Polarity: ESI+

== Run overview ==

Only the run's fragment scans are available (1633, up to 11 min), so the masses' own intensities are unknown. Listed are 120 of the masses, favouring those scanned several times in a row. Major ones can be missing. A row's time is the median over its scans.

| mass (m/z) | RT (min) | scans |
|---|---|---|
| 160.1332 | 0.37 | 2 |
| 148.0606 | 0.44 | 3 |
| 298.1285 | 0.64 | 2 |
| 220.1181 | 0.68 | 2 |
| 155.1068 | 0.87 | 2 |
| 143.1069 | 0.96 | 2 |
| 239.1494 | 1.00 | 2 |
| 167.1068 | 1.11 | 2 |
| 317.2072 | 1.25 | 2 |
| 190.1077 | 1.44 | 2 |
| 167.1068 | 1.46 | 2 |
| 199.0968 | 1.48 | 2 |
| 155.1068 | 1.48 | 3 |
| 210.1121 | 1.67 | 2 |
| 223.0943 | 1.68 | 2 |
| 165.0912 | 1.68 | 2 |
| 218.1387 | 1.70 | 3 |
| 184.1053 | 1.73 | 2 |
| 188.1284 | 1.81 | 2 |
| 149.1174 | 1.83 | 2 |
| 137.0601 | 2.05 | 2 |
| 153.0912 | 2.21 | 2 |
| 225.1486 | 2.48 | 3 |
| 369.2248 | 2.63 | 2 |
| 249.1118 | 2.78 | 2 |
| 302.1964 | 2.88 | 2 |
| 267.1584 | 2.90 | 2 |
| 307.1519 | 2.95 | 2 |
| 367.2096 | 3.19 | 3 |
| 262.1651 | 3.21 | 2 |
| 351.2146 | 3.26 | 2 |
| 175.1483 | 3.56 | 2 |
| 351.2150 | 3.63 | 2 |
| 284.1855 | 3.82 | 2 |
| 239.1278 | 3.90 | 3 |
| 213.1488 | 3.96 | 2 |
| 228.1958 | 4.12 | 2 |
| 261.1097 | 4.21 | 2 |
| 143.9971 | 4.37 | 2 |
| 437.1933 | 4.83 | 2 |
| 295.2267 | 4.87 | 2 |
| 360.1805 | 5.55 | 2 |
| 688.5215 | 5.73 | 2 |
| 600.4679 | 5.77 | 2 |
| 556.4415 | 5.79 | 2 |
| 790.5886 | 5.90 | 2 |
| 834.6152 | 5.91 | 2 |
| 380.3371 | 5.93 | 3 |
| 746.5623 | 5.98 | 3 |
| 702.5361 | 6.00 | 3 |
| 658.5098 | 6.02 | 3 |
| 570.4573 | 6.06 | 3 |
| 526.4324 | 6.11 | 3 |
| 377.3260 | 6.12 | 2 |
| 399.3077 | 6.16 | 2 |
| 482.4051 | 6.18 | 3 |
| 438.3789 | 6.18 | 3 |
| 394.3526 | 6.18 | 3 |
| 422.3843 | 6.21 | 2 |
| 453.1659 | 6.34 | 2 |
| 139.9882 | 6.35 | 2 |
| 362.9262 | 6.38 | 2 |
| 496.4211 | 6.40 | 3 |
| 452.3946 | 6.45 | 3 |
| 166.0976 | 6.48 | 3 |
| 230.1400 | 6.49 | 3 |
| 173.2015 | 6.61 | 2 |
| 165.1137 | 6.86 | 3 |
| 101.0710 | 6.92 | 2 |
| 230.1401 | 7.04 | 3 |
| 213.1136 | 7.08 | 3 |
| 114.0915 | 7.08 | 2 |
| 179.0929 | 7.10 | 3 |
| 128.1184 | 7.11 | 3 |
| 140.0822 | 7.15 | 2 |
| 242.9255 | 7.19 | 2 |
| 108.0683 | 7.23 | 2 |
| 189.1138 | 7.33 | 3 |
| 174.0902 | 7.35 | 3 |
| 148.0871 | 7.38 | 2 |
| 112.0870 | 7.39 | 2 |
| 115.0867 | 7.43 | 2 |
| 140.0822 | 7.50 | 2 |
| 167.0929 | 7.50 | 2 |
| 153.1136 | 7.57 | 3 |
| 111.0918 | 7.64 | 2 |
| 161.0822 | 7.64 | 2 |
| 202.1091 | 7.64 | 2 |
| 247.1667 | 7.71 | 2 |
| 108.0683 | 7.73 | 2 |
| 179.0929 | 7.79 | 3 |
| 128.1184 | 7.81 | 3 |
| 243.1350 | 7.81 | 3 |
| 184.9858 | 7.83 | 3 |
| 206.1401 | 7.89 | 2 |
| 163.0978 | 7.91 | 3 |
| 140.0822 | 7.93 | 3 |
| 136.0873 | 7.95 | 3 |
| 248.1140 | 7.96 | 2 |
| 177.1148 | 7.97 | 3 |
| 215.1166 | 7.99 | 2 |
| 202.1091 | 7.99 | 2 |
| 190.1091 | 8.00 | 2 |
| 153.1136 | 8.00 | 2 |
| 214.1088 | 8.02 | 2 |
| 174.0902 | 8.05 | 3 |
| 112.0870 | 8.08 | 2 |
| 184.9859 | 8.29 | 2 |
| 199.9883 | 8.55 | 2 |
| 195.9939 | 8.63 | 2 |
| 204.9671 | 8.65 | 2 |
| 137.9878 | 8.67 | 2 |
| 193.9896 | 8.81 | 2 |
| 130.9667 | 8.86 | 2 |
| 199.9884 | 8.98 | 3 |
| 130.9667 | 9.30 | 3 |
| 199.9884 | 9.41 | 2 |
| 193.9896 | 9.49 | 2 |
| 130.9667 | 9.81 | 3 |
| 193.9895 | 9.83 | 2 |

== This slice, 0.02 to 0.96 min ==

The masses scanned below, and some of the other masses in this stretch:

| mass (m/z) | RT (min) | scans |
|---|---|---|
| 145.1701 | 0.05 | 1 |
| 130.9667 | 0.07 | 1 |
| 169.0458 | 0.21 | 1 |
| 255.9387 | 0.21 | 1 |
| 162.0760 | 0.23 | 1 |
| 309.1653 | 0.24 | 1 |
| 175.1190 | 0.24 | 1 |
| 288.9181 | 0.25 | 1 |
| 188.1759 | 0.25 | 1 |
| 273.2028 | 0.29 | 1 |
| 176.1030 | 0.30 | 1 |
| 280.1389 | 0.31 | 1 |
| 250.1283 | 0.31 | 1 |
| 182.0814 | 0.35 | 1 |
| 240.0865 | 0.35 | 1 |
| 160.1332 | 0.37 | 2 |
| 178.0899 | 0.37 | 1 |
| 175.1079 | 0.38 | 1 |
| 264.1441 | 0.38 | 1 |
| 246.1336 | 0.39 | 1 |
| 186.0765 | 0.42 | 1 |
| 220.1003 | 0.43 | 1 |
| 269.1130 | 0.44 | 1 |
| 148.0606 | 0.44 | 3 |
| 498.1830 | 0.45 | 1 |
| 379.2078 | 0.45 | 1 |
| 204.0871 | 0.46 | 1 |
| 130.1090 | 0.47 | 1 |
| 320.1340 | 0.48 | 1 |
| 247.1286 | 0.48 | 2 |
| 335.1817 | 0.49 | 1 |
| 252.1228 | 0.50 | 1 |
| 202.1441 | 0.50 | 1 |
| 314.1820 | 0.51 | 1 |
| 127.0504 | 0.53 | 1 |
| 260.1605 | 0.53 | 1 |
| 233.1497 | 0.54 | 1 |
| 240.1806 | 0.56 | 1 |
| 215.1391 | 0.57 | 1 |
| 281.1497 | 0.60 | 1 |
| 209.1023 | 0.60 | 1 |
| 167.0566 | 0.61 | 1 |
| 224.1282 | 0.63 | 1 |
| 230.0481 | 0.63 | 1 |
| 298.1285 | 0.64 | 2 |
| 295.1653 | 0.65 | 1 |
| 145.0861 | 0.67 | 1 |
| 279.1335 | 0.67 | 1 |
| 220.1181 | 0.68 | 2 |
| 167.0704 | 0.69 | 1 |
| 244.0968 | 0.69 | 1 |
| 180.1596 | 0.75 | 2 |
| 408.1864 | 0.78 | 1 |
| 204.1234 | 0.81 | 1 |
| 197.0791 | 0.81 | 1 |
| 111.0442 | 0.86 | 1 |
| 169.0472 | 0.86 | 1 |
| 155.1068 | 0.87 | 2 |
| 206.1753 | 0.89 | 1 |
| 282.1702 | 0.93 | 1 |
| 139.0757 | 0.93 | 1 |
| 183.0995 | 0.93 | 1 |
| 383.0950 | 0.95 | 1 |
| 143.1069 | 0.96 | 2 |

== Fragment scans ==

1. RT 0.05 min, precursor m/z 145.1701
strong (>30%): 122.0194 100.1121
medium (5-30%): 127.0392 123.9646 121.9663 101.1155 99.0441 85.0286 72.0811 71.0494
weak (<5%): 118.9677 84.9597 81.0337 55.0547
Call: C8H21N2+; most likely C8H20N2 as [M+H]+. No structure assigned. (p = 0.91).
Peaks:
- 55.0547 = C4H7+
- 72.0811 = C4H10N+ (loss of C4H11N)
- 100.1121 = C6H14N+ (loss of C2H7N)

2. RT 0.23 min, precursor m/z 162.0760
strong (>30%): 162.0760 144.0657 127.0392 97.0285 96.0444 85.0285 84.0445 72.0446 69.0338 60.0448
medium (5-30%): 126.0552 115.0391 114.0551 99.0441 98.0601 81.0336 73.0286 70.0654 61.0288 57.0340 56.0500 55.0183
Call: The ion is C6H12NO4+. (p = 1.00).
Peaks:
- 55.0183 = C3H3O+
- 56.0500 = C3H6N+
- 57.0340 = C3H5O+
- 60.0448 = C2H6NO+
- 61.0288 = C2H5O2+
- 69.0338 = C4H5O+ (loss of C2H7NO3)
- 70.0654 = C4H8N+ (loss of C2H4O4)
- 72.0446 = C3H6NO+ (loss of C3H6O3)
- 73.0286 = C3H5O2+ (loss of C3H7NO2)
- 81.0336 = C5H5O+
- 84.0445 = C4H6NO+ (loss of C2H6O3)
- 85.0285 = C4H5O2+ (loss of C2H7NO2)
- 96.0444 = C5H6NO+
- 97.0285 = C5H5O2+
- 98.0601 = C5H8NO+ (loss of CH2O2 + H2O)
- 99.0441 = C5H7O2+ (loss of CH5NO2)
- 114.0551 = C5H8NO2+ (loss of CH4O2)
- 115.0391 = C5H7O3+ (loss of CH5NO)
- 126.0552 = C6H8NO2+ (loss of 2 H2O)
- 127.0392 = C6H7O3+ (loss of H2O + NH3)
- 144.0657 = C6H10NO3+ (loss of H2O)
- 162.0760 = C6H12NO4+ (precursor)

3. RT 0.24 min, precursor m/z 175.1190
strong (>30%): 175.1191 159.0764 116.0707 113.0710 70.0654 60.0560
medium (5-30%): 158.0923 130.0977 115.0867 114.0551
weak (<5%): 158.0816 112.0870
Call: C6H14N4O2, seen as [M+H]+; assigned to Arginine, NC(N)=NCCCC(N)C(=O)O. (p = 0.92).
Peaks:
- 70.0654 = C4H8N+
- 112.0870 = C5H10N3+ (loss of CH5NO2)
- 113.0710 = C5H9N2O+ (loss of CH6N2O)
- 114.0551 = C5H8NO2+ (loss of CH7N3)
- 115.0867 = C5H11N2O+ (loss of CH4N2O)
- 116.0707 = C5H10NO2+ (piece *CCCC(N)C(=O)O)
- 130.0977 = C5H12N3O+ (loss of CH3NO)
- 158.0923 = C6H12N3O2+ (loss of NH3)
- 175.1191 = C6H15N4O2+ (precursor)
Structure candidates for C6H14N4O2 [M+H]+, most likely first:
- Arginine, NC(N)=NCCCC(N)C(=O)O: 92%
- other: 8%

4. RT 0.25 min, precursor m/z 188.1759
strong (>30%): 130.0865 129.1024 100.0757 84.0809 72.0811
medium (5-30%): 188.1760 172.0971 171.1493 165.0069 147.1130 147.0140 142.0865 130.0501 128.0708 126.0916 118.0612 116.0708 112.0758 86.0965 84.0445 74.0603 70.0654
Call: Tentative: N1-Acetylspermidine (C9H21N3O, [M+H]+), CC(=O)NCCCNCCCCN, or a close isomer.
Peaks:
- 70.0654 = C4H8N+
- 72.0811 = C4H10N+
- 84.0445 = C4H6NO+
- 84.0809 = C5H10N+
- 86.0965 = C5H12N+
- 100.0757 = C5H10NO+ (loss of C4H12N2)
- 129.1024 = C6H13N2O+ (loss of C3H9N)
- 171.1493 = C9H19N2O+ (loss of NH3)
- 188.1760 = C9H22N3O+ (precursor)

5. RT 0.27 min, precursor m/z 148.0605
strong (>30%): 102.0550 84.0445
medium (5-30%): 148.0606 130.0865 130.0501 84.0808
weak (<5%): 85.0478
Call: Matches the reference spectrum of glutamic acid. Formula C5H9NO4, ion [M+H]+, structure NC(CCC(=O)O)C(=O)O.
Peaks:
- 84.0445 = C4H6NO+ (loss of CH2O2 + H2O)
- 102.0550 = C4H8NO2+ (loss of CH2O2)
- 130.0501 = C5H8NO3+ (loss of H2O)
- 148.0606 = C5H10NO4+ (precursor)

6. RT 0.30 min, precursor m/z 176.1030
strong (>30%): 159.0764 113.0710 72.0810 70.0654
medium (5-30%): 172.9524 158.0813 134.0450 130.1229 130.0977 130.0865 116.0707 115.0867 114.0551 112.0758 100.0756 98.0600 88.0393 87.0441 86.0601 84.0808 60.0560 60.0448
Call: C6H13N3O3, [M+H]+: Citrulline or an isomer (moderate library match). NC(=O)NCCCC(N)C(=O)O.
Peaks:
- 70.0654 = C4H8N+
- 86.0601 = C4H8NO+ (loss of C2H6N2O2)
- 113.0710 = C5H9N2O+ (loss of CH5NO2)
- 114.0551 = C5H8NO2+ (loss of CH6N2O)
- 115.0867 = C5H11N2O+ (loss of CH3NO2)
- 116.0707 = C5H10NO2+ (loss of CH4N2O)
- 130.0977 = C5H12N3O+ (loss of CH2O2)
- 159.0764 = C6H11N2O3+ (loss of NH3)

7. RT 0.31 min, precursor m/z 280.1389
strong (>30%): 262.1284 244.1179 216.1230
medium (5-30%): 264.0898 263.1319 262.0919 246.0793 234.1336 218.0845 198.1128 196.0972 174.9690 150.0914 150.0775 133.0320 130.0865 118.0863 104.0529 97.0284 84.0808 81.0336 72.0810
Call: C11H22NO7+; most likely C11H21NO7 as [M+H]+. No structure assigned. (p = 0.96).
Peaks:
- 72.0810 = C4H10N+
- 81.0336 = C5H5O+
- 84.0808 = C5H10N+
- 97.0284 = C5H5O2+
- 118.0863 = C5H12NO2+
- 130.0865 = C6H12NO2+
- 150.0914 = C9H12NO+
- 196.0972 = C10H14NO3+
- 198.1128 = C10H16NO3+
- 216.1230 = C10H18NO4+ (loss of CH2O2 + H2O)
- 234.1336 = C10H20NO5+ (loss of CH2O2)
- 244.1179 = C11H18NO5+ (loss of 2 H2O)
- 262.1284 = C11H20NO6+ (loss of H2O)
Structure candidates for C11H21NO7 [M+H]+, most likely first:
- N-(1-Deoxy-1-fructosyl)valine, CC(C)C(NCC1(O)OC(CO)C(O)C1O)C(=O)O: 15%
- CC(C)C(NCC(=O)C(O)C(O)C(O)CO)C(=O)O: 8%
- N-(1-deoxy-fructopyranos-1-yl)-valine betaine, CC(C)C(NCC1(O)OCC(O)C(O)C1O)C(=O)O: 7%
- other: 70%

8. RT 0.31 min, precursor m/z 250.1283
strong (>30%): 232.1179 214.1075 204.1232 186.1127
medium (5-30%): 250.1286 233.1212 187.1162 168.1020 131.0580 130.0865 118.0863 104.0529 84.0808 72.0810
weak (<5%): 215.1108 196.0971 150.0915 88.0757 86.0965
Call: C10H20NO6+; most likely C10H19NO6 as [M+H]+. No structure assigned. (p = 0.99).
Peaks:
- 72.0810 = C4H10N+
- 84.0808 = C5H10N+
- 86.0965 = C5H12N+
- 88.0757 = C4H10NO+
- 118.0863 = C5H12NO2+
- 130.0865 = C6H12NO2+
- 150.0915 = C9H12NO+
- 168.1020 = C9H14NO2+
- 186.1127 = C9H16NO3+ (loss of CH2O2 + H2O)
- 196.0971 = C10H14NO3+ (loss of 3 H2O)
- 204.1232 = C9H18NO4+ (loss of CH2O2)
- 214.1075 = C10H16NO4+ (loss of 2 H2O)
- 232.1179 = C10H18NO5+ (loss of H2O)
- 250.1286 = C10H20NO6+ (precursor)
Structure candidates for C10H19NO6 [M+H]+, most likely first:
- CC(C)C(NCC1(O)OCC(O)C1O)C(=O)O (in silico): 14%
- CC(C)C(NCC(=O)C(O)C(O)CO)C(=O)O: 13%
- O=C(O)CCCCNCC1(O)OCC(O)C1O: 4%
- other: 69%

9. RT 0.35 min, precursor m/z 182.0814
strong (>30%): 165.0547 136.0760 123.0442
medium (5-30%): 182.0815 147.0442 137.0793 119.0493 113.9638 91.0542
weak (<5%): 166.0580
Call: [M+H]+, C9H11NO3, NC(Cc1ccc(O)cc1)C(=O)O, Tyrosine [level 2].
Peaks:
- 91.0542 = C7H7+ (loss of C2H5NO3)
- 119.0493 = C8H7O+ (loss of CH5NO2)
- 123.0442 = C7H7O2+ (loss of C2H5NO)
- 136.0760 = C8H10NO+ (loss of CH2O2)
- 147.0442 = C9H7O2+ (loss of H2O + NH3)
- 165.0547 = C9H9O3+ (loss of NH3)
- 182.0815 = C9H12NO3+ (precursor)

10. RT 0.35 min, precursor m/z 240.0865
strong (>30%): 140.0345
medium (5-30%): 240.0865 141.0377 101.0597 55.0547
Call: C11H14NO5+; most likely C11H13NO5 as [M+H]+. No structure assigned. (p = 0.94). Likely class: Pyridines and derivatives.
Peaks:
- 55.0547 = C4H7+
- 101.0597 = C5H9O2+
- 140.0345 = C6H6NO3+
- 240.0865 = C11H14NO5+ (precursor)

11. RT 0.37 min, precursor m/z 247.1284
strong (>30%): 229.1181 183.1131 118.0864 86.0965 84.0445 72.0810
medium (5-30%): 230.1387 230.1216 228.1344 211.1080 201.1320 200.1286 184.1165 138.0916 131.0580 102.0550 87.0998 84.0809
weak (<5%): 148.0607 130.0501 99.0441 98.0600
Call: C10H19N2O5+; most likely C10H18N2O5 as [M+H]+. No structure assigned. (p = 1.00).
Peaks:
- 72.0810 = C4H10N+
- 84.0445 = C4H6NO+
- 84.0809 = C5H10N+
- 86.0965 = C5H12N+
- 98.0600 = C5H8NO+
- 99.0441 = C5H7O2+
- 102.0550 = C4H8NO2+
- 118.0864 = C5H12NO2+
- 130.0501 = C5H8NO3+
- 138.0916 = C8H12NO+
- 148.0607 = C5H10NO4+ (loss of C5H9NO)
- 183.1131 = C9H15N2O2+ (loss of CH2O2 + H2O)
- 211.1080 = C10H15N2O3+ (loss of 2 H2O)
- 229.1181 = C10H17N2O4+ (loss of H2O)
Structure candidates for C10H18N2O5 [M+H]+, most likely first:
- H-glu-val-oh, CC(C)C(NC(=O)C(N)CCC(=O)O)C(=O)O: 49%
- gamma-glutamylvaline, CC(C)C(NC(=O)CCC(N)C(=O)O)C(=O)O: 9%
- other: 42%

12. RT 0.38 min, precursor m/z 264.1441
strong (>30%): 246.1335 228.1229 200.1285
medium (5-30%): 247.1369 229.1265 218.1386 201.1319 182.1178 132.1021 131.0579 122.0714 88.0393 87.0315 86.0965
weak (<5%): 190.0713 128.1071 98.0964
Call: Level 3: related to the [M+H]+ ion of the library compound, CC(C)(C)C(N)C(=O)OCC(=O)C(O)C(O)C(O)CO, with -CH2O (-30.0106 Da). So [M+H]+ of C11H21NO6. The link is tentative.
Peaks:
- 86.0965 = C5H12N+
- 98.0964 = C6H12N+
- 128.1071 = C7H14NO+
- 132.1021 = C6H14NO2+
- 182.1178 = C10H16NO2+
- 200.1285 = C10H18NO3+ (loss of CH2O2 + H2O)
- 218.1386 = C10H20NO4+ (loss of CH2O2)
- 228.1229 = C11H18NO4+ (loss of 2 H2O)
- 246.1335 = C11H20NO5+ (loss of H2O)

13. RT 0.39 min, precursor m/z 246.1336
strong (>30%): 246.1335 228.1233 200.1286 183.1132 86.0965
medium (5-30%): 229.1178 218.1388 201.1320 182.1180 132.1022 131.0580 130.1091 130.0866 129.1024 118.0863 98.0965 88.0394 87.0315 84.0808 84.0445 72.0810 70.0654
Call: Comes out with scan 12, and together they fit one molecule, C11H21NO6, as [M+H]+ there and [M+H-H2O]+ here. The ion is then C11H20NO5+.
Peaks:
- 70.0654 = C4H8N+
- 72.0810 = C4H10N+
- 84.0445 = C4H6NO+
- 84.0808 = C5H10N+
- 86.0965 = C5H12N+
- 88.0394 = C3H6NO2+
- 98.0965 = C6H12N+
- 118.0863 = C5H12NO2+
- 130.0866 = C6H12NO2+
- 132.1022 = C6H14NO2+
- 182.1180 = C10H16NO2+ (loss of CH2O2 + H2O)
- 200.1286 = C10H18NO3+ (loss of CH2O2)
- 218.1388 = C10H20NO4+ (loss of CO)
- 228.1233 = C11H18NO4+ (loss of H2O)
- 246.1335 = C11H20NO5+ (precursor)

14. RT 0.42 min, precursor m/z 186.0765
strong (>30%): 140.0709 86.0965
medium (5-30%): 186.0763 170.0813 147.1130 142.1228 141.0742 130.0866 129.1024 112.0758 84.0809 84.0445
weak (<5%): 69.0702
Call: The ion is C8H12NO4+. (p = 1.00).
Peaks:
- 69.0702 = C5H9+
- 84.0445 = C4H6NO+
- 84.0809 = C5H10N+
- 86.0965 = C5H12N+ (loss of C3O4)
- 112.0758 = C6H10NO+ (loss of C2H2O3)
- 130.0866 = C6H12NO2+ (loss of C2O2)
- 140.0709 = C7H10NO2+ (loss of CH2O2)
- 186.0763 = C8H12NO4+ (precursor)

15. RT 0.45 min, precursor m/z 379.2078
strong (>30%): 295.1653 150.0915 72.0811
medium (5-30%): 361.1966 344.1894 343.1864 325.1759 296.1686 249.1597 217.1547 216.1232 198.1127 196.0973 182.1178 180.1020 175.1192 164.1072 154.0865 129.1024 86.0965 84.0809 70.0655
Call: C16H31N2O8+; most likely C16H30N2O8 as [M+H]+. No structure assigned. (p = 0.99). Likely class: Carboxylic acids and derivatives.
Peaks:
- 70.0655 = C4H8N+
- 72.0811 = C4H10N+
- 84.0809 = C5H10N+
- 86.0965 = C5H12N+
- 129.1024 = C6H13N2O+
- 150.0915 = C9H12NO+
- 154.0865 = C8H12NO2+
- 164.1072 = C10H14NO+
- 180.1020 = C10H14NO2+
- 182.1178 = C10H16NO2+
- 196.0973 = C10H14NO3+
- 198.1127 = C10H16NO3+
- 216.1232 = C10H18NO4+
- 217.1547 = C10H21N2O3+
- 249.1597 = C14H21N2O2+
- 295.1653 = C15H23N2O4+
- 325.1759 = C16H25N2O5+ (loss of 3 H2O)
- 343.1864 = C16H27N2O6+ (loss of 2 H2O)
- 361.1966 = C16H29N2O7+ (loss of H2O)
Structure candidates for C16H30N2O8 [M+H]+, most likely first:
- CC(C)C(NC(=O)C(NCC(=O)C(O)C(O)C(O)CO)C(C)C)C(=O)O (in silico): 12%
- CC(C)C(NC(=O)C(NCC1(O)OC(CO)C(O)C1O)C(C)C)C(=O)O (in silico): 4%
- other: 84%

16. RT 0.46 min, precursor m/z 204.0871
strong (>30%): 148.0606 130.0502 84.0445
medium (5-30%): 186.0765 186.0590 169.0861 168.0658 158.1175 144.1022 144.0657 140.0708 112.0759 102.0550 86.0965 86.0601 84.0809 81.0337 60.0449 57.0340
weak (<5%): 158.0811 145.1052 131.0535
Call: [M+H]+ of C8H13NO5; a weak lead is 2-(propanoylamino)pentanedioic acid, CCC(=O)NC(CCC(=O)O)C(=O)O or something close to it. (p = 0.58). Likely class: Carboxylic acids and derivatives.
Peaks:
- 57.0340 = C3H5O+
- 60.0449 = C2H6NO+
- 81.0337 = C5H5O+
- 84.0445 = C4H6NO+
- 84.0809 = C5H10N+
- 86.0601 = C4H8NO+
- 86.0965 = C5H12N+
- 102.0550 = C4H8NO2+
- 112.0759 = C6H10NO+ (loss of C2H4O4)
- 130.0502 = C5H8NO3+ (loss of C3H6O2)
- 140.0708 = C7H10NO2+ (loss of CH2O2 + H2O)
- 144.0657 = C6H10NO3+ (loss of C2H4O2)
- 148.0606 = C5H10NO4+ (loss of C3H4O)
- 158.0811 = C7H12NO3+ (loss of CH2O2)
- 168.0658 = C8H10NO3+ (loss of 2 H2O)
- 186.0765 = C8H12NO4+ (loss of H2O)
Structure candidates for C8H13NO5 [M+H]+, most likely first:
- 2-(propanoylamino)pentanedioic acid, CCC(=O)NC(CCC(=O)O)C(=O)O: 41%
- other: 59%

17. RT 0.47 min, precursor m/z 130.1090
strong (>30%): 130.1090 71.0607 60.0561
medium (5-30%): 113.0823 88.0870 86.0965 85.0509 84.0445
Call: The ion is C4H12N5+. (p = 1.00).
Peaks:
- 71.0607 = C3H7N2+ (loss of CH5N3)
- 88.0870 = C3H10N3+ (loss of CH2N2)
- 113.0823 = C4H9N4+ (loss of NH3)
- 130.1090 = C4H12N5+ (precursor)

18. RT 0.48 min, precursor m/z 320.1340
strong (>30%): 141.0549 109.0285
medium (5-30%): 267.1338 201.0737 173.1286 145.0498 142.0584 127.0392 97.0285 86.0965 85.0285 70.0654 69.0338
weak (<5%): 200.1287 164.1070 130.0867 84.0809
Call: C13H22NO8+; most likely C13H18O8 as [M+NH4]+. No structure assigned. (p = 0.98).
Peaks:
- 69.0338 = C4H5O+
- 85.0285 = C4H5O2+
- 97.0285 = C5H5O2+
- 109.0285 = C6H5O2+
- 127.0392 = C6H7O3+
- 141.0549 = C7H9O3+
- 145.0498 = C6H9O4+
- 164.1070 = C10H14NO+
- 200.1287 = C10H18NO3+
Structure candidates for C13H18O8 [M+NH4]+, most likely first:
- COc1c(O)cccc1OC1OC(CO)C(O)C(O)C1O: 8%
- Methoxybenzenediol + O-Hex, COc1cc(O)ccc1OC1OC(CO)C(O)C(O)C1O: 6%
- COc1cc(O)cc(OC2OC(CO)C(O)C(O)C2O)c1: 3%
- other: 83%

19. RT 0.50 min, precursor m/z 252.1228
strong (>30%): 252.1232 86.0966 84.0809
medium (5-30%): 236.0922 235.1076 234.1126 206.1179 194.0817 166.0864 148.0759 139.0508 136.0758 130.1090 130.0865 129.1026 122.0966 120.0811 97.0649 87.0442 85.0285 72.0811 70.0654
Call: C13H18NO4+; most likely C13H17NO4 as [M+H]+. No structure assigned. (p = 0.93). Likely class: Carboxylic acids and derivatives.
Peaks:
- 70.0654 = C4H8N+
- 72.0811 = C4H10N+
- 84.0809 = C5H10N+
- 85.0285 = C4H5O2+
- 86.0966 = C5H12N+
- 87.0442 = C4H7O2+
- 97.0649 = C6H9O+
- 120.0811 = C8H10N+
- 122.0966 = C8H12N+
- 130.0865 = C6H12NO2+
- 136.0758 = C8H10NO+
- 148.0759 = C9H10NO+
- 166.0864 = C9H12NO2+ (loss of C4H6O2)
- 194.0817 = C10H12NO3+ (loss of C3H6O)
- 206.1179 = C12H16NO2+ (loss of CH2O2)
- 234.1126 = C13H16NO3+ (loss of H2O)
- 236.0922 = C12H14NO4+ (loss of CH4)
- 252.1232 = C13H18NO4+ (precursor)

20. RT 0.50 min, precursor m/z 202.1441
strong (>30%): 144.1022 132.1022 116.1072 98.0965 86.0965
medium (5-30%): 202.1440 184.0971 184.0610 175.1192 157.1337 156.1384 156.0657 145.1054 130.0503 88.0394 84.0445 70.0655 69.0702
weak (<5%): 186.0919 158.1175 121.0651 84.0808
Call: C10H20NO3+; most likely C10H19NO3 as [M+H]+. No structure assigned. (p = 0.98).
Peaks:
- 69.0702 = C5H9+
- 70.0655 = C4H8N+
- 84.0445 = C4H6NO+
- 84.0808 = C5H10N+
- 86.0965 = C5H12N+
- 88.0394 = C3H6NO2+
- 98.0965 = C6H12N+
- 116.1072 = C6H14NO+ (loss of C4H6O2)
- 121.0651 = C8H9O+
- 130.0503 = C5H8NO3+ (loss of C5H12)
- 132.1022 = C6H14NO2+ (loss of C4H6O)
- 144.1022 = C7H14NO2+ (loss of C3H6O)
- 156.1384 = C9H18NO+ (loss of CH2O2)
- 158.1175 = C8H16NO2+ (loss of C2H4O)
- 202.1440 = C10H20NO3+ (precursor)
Structure candidates for C10H19NO3 [M+H]+, most likely first:
- CC(=O)CCNC(CC(C)C)C(=O)O (in silico): 13%
- CC(=O)CC(C)NC(C(=O)O)C(C)C: 7%
- other: 80%

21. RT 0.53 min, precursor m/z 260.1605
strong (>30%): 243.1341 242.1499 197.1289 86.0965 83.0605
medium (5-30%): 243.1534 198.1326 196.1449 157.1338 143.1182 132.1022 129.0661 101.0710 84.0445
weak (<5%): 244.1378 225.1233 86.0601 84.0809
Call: C11H22N3O4+; most likely C11H21N3O4 as [M+H]+. No structure assigned. (p = 1.00). Likely class: Carboxylic acids and derivatives.
Peaks:
- 83.0605 = C4H7N2+
- 84.0445 = C4H6NO+
- 84.0809 = C5H10N+
- 86.0601 = C4H8NO+
- 86.0965 = C5H12N+
- 101.0710 = C4H9N2O+
- 129.0661 = C5H9N2O2+
- 132.1022 = C6H14NO2+
- 143.1182 = C7H15N2O+
- 157.1338 = C8H17N2O+
- 196.1449 = C10H18N3O+ (loss of CH2O2 + H2O)
- 197.1289 = C10H17N2O2+ (loss of CH5NO2)
- 225.1233 = C11H17N2O3+ (loss of H2O + NH3)
- 242.1499 = C11H20N3O3+ (loss of H2O)
- 243.1341 = C11H19N2O4+ (loss of NH3)
Structure candidates for C11H21N3O4 [M+H]+, most likely first:
- Gln-Ile, CCC(C)C(NC(=O)C(N)CCC(N)=O)C(=O)O: 10%
- Gln-Leu, CC(C)CC(NC(=O)C(N)CCC(N)=O)C(=O)O: 6%
- other: 84%

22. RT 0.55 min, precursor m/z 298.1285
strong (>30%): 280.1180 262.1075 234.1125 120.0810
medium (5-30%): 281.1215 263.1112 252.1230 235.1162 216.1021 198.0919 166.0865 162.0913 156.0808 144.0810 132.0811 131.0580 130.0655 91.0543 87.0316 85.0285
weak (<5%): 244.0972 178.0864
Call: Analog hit: a known compound | O=CC(NC(Cc1ccccc1)C(=O)O)C(O)C(O)C(O)CO | [M+H]+ | delta -30.0106 | -CH2O. Likely C14H19NO6, observed as [M+H]+. The formula is firmer than the structure.
Peaks:
- 85.0285 = C4H5O2+
- 91.0543 = C7H7+
- 120.0810 = C8H10N+
- 130.0655 = C9H8N+
- 132.0811 = C9H10N+
- 144.0810 = C10H10N+
- 156.0808 = C11H10N+
- 162.0913 = C10H12NO+
- 166.0865 = C9H12NO2+
- 178.0864 = C10H12NO2+
- 198.0919 = C13H12NO+
- 216.1021 = C13H14NO2+
- 234.1125 = C13H16NO3+ (loss of CH2O2 + H2O)
- 244.0972 = C14H14NO3+ (loss of 3 H2O)
- 252.1230 = C13H18NO4+ (loss of CH2O2)
- 262.1075 = C14H16NO4+ (loss of 2 H2O)
- 280.1180 = C14H18NO5+ (loss of H2O)

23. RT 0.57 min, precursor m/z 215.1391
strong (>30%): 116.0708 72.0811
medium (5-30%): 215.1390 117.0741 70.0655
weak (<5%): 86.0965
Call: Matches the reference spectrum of Valylproline. Formula C10H18N2O3, ion [M+H]+, structure CC(C)C(N)C(=O)N1CCCC1C(=O)O. No standard was run, so an isomer is possible.
Peaks:
- 70.0655 = C4H8N+ pyrrolinium (proline/pyrrolidine immonium)
- 72.0811 = C4H10N+ valine immonium
- 86.0965 = C5H12N+
- 116.0708 = C5H10NO2+ (piece *N1CCCC1C(=O)O)
- 215.1390 = C10H19N2O3+ (precursor)

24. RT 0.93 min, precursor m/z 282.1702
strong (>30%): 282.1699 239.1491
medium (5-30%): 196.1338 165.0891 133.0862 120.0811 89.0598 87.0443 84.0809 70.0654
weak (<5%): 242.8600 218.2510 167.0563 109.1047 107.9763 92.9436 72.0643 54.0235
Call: The ion is C15H24NO4+. (p = 1.00).
Peaks:
- 70.0654 = C4H8N+
- 84.0809 = C5H10N+
- 87.0443 = C4H7O2+
- 120.0811 = C8H10N+
- 196.1338 = C11H18NO2+ (loss of C4H6O2)
- 282.1699 = C15H24NO4+ (precursor)

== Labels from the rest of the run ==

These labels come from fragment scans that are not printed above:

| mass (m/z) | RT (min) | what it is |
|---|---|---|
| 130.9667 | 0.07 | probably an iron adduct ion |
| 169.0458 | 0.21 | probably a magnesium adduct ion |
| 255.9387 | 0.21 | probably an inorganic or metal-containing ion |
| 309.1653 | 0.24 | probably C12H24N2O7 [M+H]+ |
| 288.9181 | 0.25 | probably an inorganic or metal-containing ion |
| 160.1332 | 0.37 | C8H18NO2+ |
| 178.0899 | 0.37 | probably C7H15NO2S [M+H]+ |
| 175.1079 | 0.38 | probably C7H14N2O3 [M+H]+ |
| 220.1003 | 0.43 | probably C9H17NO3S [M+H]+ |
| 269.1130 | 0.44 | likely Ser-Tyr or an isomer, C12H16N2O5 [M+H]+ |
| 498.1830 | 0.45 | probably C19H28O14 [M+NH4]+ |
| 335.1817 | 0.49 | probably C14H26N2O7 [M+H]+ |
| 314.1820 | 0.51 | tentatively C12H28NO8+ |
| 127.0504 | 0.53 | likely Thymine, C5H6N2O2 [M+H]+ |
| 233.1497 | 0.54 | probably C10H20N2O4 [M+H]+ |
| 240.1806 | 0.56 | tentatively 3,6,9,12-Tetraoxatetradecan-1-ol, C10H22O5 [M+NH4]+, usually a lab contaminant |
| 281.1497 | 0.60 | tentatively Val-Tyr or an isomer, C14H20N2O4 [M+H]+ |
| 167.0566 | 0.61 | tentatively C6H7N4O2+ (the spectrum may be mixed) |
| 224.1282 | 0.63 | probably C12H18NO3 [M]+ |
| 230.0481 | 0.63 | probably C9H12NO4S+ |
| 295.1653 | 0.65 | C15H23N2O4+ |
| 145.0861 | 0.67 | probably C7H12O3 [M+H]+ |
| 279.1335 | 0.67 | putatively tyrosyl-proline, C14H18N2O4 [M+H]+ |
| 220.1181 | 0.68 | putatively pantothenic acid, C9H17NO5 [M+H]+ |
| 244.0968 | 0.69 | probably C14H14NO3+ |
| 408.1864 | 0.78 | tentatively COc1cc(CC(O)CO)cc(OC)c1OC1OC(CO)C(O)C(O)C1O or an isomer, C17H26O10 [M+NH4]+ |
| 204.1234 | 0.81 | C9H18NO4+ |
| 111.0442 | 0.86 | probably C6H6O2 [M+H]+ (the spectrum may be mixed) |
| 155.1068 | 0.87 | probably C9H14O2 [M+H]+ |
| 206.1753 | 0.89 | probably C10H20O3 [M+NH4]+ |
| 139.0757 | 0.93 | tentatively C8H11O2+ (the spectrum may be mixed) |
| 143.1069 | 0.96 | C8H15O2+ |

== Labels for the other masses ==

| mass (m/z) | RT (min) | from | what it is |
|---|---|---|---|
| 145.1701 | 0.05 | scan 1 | probably C8H20N2 [M+H]+ |
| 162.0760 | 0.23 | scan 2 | C6H12NO4+ |
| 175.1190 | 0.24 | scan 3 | Arginine, C6H14N4O2 [M+H]+ |
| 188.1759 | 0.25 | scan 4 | tentatively N1-Acetylspermidine or an isomer, C9H21N3O [M+H]+ |
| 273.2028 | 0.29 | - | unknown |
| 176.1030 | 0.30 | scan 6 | tentatively Citrulline or an isomer, C6H13N3O3 [M+H]+ |
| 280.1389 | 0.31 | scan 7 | probably C11H21NO7 [M+H]+ |
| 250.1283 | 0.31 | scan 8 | probably C10H19NO6 [M+H]+ |
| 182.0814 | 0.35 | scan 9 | putatively Tyrosine, C9H11NO3 [M+H]+ |
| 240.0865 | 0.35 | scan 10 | probably C11H13NO5 [M+H]+ |
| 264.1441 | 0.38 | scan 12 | probably C11H21NO6 [M+H]+ |
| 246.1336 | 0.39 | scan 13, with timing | probably [M+H-H2O]+ of the molecule that gives 264.1441 (C11H21NO6) |
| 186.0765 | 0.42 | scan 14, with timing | probably [M+H-H2O]+ of the molecule that gives 204.0871 (tentatively 2-(propanoylamino)pentanedioic acid or an isomer) |
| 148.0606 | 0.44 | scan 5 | putatively glutamic acid, C5H9NO4 [M+H]+ |
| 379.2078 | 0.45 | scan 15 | probably C16H30N2O8 [M+H]+ |
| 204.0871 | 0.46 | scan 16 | tentatively 2-(propanoylamino)pentanedioic acid or an isomer, C8H13NO5 [M+H]+ |
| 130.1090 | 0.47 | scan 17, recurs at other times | C4H12N5+ (perhaps background, or a peak's tail) |
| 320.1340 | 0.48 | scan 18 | probably C13H18O8 [M+NH4]+ |
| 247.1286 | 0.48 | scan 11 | probably C10H18N2O5 [M+H]+ |
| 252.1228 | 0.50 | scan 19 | probably C13H17NO4 [M+H]+ |
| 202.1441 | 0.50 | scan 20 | probably C10H19NO3 [M+H]+ |
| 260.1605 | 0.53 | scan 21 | probably C11H21N3O4 [M+H]+ |
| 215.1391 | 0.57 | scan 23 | putatively Valylproline, C10H18N2O3 [M+H]+ |
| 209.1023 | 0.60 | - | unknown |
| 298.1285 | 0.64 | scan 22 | probably C14H19NO6 [M+H]+ |
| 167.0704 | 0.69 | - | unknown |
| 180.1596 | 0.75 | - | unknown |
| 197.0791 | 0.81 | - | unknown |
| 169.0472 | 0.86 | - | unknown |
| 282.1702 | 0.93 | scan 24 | C15H24NO4+ |
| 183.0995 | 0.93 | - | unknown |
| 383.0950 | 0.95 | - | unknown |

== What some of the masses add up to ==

- At 0.38 min, 2 masses probably come from one molecule, C11H21NO6: 264.1441 [M+H]+ and 246.1336 [M+H-H2O]+.
- At 0.46 min, 2 masses probably come from one molecule, tentatively 2-(propanoylamino)pentanedioic acid or an isomer (C8H13NO5): 204.0871 [M+H]+ and 186.0765 [M+H-H2O]+.